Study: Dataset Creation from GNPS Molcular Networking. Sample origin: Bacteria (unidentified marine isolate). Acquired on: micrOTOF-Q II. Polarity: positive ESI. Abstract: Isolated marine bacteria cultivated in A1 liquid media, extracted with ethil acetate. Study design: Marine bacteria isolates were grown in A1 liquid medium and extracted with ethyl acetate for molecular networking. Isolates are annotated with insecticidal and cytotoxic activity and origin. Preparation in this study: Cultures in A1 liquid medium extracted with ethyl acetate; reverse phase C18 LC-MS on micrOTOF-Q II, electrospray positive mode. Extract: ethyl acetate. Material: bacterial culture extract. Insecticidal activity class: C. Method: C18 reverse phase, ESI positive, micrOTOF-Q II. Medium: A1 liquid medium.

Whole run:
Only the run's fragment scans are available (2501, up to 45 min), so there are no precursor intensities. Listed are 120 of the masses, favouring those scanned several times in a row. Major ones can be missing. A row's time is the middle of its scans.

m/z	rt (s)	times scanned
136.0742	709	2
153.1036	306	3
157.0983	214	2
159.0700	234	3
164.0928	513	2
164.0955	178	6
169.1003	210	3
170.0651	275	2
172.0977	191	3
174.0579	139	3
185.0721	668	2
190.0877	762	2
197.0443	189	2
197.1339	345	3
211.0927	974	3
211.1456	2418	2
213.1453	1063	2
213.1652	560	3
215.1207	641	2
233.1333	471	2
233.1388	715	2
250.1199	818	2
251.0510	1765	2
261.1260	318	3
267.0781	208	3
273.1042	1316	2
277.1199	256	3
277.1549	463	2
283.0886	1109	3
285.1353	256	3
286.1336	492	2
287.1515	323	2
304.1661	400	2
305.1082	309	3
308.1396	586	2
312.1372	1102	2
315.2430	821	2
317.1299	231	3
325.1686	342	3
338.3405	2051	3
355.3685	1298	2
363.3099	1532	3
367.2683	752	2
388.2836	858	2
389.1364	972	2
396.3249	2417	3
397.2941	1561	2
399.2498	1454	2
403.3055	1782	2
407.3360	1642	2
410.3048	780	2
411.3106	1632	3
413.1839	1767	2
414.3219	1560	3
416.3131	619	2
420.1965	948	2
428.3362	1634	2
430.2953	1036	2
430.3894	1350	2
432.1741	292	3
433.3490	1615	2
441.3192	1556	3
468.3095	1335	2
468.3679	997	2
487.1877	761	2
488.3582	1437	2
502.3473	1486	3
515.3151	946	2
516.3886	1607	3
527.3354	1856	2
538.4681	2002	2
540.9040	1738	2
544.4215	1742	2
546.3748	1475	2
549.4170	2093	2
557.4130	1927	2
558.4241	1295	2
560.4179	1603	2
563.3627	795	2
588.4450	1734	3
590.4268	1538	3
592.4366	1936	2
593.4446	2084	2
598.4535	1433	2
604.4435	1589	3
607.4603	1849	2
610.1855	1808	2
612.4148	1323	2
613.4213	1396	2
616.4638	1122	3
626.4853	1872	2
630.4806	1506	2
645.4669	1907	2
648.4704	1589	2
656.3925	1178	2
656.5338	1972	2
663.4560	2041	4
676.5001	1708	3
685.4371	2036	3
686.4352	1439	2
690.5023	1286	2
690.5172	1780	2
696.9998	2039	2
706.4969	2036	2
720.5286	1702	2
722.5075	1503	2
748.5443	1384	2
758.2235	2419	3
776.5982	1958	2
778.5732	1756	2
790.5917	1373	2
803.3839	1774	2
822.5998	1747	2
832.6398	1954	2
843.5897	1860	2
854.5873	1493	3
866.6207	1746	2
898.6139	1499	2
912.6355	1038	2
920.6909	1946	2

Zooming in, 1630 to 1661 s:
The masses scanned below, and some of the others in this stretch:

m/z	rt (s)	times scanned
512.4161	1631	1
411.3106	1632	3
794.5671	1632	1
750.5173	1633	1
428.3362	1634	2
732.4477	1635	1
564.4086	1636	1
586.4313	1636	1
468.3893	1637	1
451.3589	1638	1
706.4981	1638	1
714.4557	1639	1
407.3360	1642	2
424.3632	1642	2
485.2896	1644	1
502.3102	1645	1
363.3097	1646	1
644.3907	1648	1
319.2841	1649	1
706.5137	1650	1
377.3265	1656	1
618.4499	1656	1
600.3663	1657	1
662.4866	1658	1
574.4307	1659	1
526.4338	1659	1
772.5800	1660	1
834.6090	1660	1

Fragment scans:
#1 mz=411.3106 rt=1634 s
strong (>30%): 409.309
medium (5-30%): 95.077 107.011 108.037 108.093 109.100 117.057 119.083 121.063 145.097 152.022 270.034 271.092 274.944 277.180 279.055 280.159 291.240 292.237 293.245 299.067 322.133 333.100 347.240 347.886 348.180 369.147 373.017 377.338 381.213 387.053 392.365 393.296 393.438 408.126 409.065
Tentative composition C24H43O5+. This ion alone may not settle the call. Much of the strong signal is not assigned to this ion.

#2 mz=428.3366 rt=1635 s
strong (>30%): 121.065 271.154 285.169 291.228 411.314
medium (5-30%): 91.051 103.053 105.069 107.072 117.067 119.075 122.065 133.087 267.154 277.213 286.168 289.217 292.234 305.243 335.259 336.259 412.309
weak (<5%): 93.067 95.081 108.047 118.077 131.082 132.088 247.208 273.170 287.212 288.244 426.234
C24H46NO5+; most likely C24H42O5 as [M+NH4]+. No structure assigned. (p = 0.81).
Annotated peaks: 103.053 C8H7+; 105.069 C8H9+; 121.065 C8H9O+; 271.154 C14H23O5+; 285.169 C15H25O5+; 335.259 C21H35O3+

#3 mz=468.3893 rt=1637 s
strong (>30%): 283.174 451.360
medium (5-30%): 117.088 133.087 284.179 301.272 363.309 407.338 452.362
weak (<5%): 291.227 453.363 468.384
Tentatively Hexaethylene glycol monododecyl ether, CCCCCCCCCCCCOCCOCCOCCOCCOCCOCCO or a related isomer (C24H50O7, [M+NH4]+). (p = 0.68). Class: Organooxygen compounds.
Annotated peaks: 283.174 C12H27O7+; 363.309 C20H43O5+; 407.338 C22H47O6+ (C2H7NO lost); 451.360 C24H51O7+ (NH3 lost); 468.384 C24H54NO7+ (precursor)

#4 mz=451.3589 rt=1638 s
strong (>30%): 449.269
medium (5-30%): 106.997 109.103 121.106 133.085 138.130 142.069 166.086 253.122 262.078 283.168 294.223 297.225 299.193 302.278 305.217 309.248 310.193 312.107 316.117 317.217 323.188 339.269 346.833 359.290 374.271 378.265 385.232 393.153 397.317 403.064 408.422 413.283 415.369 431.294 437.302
Tentative composition C24H51O7+. This ion alone may not settle the call. Much of the strong signal is not assigned to this ion.

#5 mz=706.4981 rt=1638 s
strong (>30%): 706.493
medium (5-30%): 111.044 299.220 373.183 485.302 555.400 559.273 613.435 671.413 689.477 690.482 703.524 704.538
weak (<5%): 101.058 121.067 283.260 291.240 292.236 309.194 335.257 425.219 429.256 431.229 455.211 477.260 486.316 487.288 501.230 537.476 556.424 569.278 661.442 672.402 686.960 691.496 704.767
Precursor loses C2H7N to 661.442. Formula: undetermined. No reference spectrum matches.

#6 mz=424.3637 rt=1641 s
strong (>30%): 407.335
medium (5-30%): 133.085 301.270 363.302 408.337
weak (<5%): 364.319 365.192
Tentatively Laureth-5, CCCCCCCCCCCCOCCOCCOCCOCCOCCO or a related isomer (C22H46O6, [M+NH4]+). (p = 0.66). Class: Organooxygen compounds.
Annotated peaks: 407.335 C22H47O6+ (NH3 lost)

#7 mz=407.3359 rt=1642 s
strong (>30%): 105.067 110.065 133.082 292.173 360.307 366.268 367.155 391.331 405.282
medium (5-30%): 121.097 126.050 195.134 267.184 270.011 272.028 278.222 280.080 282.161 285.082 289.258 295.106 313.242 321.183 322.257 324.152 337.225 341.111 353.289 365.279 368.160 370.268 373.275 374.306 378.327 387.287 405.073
Appears at about the same time as scan 6, and together they fit one molecule, C22H46O6, as [M+NH4]+ there and [M+H]+ here. That would make the ion C22H47O6+.

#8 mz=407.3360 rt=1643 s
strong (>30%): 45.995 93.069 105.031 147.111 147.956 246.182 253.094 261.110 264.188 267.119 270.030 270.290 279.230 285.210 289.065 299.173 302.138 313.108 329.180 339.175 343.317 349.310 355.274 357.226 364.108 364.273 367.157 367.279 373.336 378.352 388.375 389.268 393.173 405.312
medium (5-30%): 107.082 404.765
Comes out with scan 6, and together they fit one molecule, C22H46O6, as [M+NH4]+ there and [M+H]+ here. That would make the ion C22H47O6+.

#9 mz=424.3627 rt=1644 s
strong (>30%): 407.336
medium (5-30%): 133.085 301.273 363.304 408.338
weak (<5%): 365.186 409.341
Tentatively Laureth-5, CCCCCCCCCCCCOCCOCCOCCOCCOCCO or a related isomer (C22H46O6, [M+NH4]+). (p = 0.67). Class: Organooxygen compounds.
Annotated peaks: 407.336 C22H47O6+ (NH3 lost)

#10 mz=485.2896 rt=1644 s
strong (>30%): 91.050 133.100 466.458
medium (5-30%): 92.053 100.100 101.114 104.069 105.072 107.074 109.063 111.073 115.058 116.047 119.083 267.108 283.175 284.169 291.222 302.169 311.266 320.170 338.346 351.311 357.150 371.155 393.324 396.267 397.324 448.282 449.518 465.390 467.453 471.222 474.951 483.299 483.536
Tentative composition C29H41O6+. Much of the strong signal is not assigned to this ion.

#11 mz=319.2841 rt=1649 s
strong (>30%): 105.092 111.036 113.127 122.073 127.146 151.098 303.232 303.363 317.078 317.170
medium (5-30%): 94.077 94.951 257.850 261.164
Tentative composition C18H39O4+. A better scan would help confirm this.

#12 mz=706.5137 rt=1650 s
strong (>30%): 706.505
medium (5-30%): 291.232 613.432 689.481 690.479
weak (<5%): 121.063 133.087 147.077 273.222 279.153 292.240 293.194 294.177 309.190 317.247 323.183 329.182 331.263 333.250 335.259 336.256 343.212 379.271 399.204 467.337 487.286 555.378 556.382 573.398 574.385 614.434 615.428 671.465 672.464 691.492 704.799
Tentative composition C37H72NO11+. (p = 0.61).
Annotated peaks: 121.063 C8H9O+; 273.222 C19H29O+; 291.232 C19H31O2+; 293.194 C14H29O6+; 309.190 C14H29O7+; 317.247 C21H33O2+; 323.183 C18H27O5+; 331.263 C22H35O2+; 343.212 C18H31O6+; 573.398 C31H57O9+; 613.432 C34H61O9+; 671.465 C37H67O10+ (H2O + NH3 lost); 672.464 C36H66NO10+; 689.481 C37H69O11+ (NH3 lost); 690.479 C36H68NO11+ (CH4 lost); 706.505 C37H72NO11+ (precursor)

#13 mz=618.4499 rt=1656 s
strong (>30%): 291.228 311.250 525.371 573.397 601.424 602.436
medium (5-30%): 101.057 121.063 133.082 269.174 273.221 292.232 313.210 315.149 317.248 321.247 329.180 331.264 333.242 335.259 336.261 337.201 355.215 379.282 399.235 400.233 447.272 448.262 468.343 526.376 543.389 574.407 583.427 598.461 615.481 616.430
Precursor loses NH3 to 601.424. Tentative formulas, best first: C32H64N3O6S+ 0.10. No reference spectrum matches.

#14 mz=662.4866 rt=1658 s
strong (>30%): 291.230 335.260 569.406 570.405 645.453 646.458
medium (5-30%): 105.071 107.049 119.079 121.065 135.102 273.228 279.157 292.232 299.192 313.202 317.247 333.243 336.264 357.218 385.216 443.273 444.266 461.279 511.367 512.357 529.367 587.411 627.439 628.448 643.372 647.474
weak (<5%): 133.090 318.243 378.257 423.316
Tentative composition C35H68NO10+. (p = 0.82).
Annotated peaks: 105.071 C8H9+; 107.049 C7H7O+; 121.065 C8H9O+; 135.102 C6H15O3+; 279.157 C16H23O4+; 291.230 C19H31O2+; 317.247 C21H33O2+; 318.243 C20H32NO2+; 333.243 C21H33O3+; 357.218 C26H29O+; 529.367 C29H53O8+; 569.406 C32H57O8+; 587.411 C32H59O9+ (C3H9NO lost); 627.439 C35H63O9+ (H2O + NH3 lost); 645.453 C35H65O10+ (NH3 lost)

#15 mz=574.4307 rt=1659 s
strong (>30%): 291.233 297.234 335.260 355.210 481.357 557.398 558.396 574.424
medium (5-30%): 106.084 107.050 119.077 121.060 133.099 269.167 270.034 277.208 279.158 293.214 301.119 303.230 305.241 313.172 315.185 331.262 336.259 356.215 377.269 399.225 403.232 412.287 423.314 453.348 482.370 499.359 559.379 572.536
Precursor loses NH3 to 557.398. Small ions: 106.084 C4H12NO2+. Formula: undetermined. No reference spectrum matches.

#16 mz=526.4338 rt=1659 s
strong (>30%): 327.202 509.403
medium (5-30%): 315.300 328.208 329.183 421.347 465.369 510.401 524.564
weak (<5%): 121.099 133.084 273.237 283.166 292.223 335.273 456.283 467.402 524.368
C27H60NO8+; most likely C27H56O8 as [M+NH4]+. No structure assigned. (p = 0.80). Class: Organooxygen compounds.
Annotated peaks: 327.202 C14H31O8+; 421.347 C23H49O6+; 509.403 C27H57O8+ (NH3 lost); 510.401 C26H56NO8+ (CH4 lost)
Structure candidates for C27H56O8 [M+NH4]+, most likely first: CCCCCCCCCCCCCOCCOCCOCCOCCOCCOCCOCCO, p=0.14; CC(C)CCCCCCCCCCOCCOCCOCCOCCOCCOCCOCCO, p=0.08; none of these, p=0.78

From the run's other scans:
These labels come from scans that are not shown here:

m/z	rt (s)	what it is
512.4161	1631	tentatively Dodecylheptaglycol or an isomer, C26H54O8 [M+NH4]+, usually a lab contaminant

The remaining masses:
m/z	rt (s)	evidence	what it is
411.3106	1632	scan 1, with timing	probably [M+H]+ of the molecule that gives 428.3362 (C24H42O5)
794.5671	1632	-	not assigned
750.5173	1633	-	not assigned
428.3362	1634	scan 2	probably C24H42O5 [M+NH4]+
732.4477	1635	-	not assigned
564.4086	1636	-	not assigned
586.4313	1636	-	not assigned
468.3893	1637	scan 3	tentatively Hexaethylene glycol monododecyl ether or an isomer, C24H50O7 [M+NH4]+, usually a lab contaminant
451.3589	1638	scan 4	tentatively C24H51O7+ (the spectrum may be mixed)
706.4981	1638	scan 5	not assigned
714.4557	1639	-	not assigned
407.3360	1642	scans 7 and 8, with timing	probably [M+H]+ of the molecule that gives 424.3632 (tentatively Laureth-5 or an isomer), usually a lab contaminant
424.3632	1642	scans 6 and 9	tentatively Laureth-5 or an isomer, C22H46O6 [M+NH4]+, usually a lab contaminant
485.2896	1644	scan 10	tentatively C29H41O6+ (the spectrum may be mixed)
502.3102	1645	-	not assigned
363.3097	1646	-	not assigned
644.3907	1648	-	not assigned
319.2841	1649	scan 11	tentatively C18H39O4+
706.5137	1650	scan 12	tentatively C37H72NO11+, in a PEG-type series, so probably a contaminant
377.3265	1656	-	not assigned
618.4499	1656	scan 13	not assigned
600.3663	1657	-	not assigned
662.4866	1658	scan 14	tentatively C35H68NO10+, in a PEG-type series, so probably a contaminant
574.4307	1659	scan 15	not assigned
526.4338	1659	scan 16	probably C27H56O8 [M+NH4]+, in a PEG-type series, so probably a contaminant
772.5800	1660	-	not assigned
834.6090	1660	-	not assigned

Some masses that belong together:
- At 1634 s, 2 masses probably come from one molecule, C24H42O5: 428.3362 [M+NH4]+ and 411.3106 [M+H]+.
- At 1642 s, 2 masses probably come from one molecule, tentatively Laureth-5 or an isomer (C22H46O6), usually a lab contaminant: 424.3632 [M+NH4]+ and 407.3360 [M+H]+.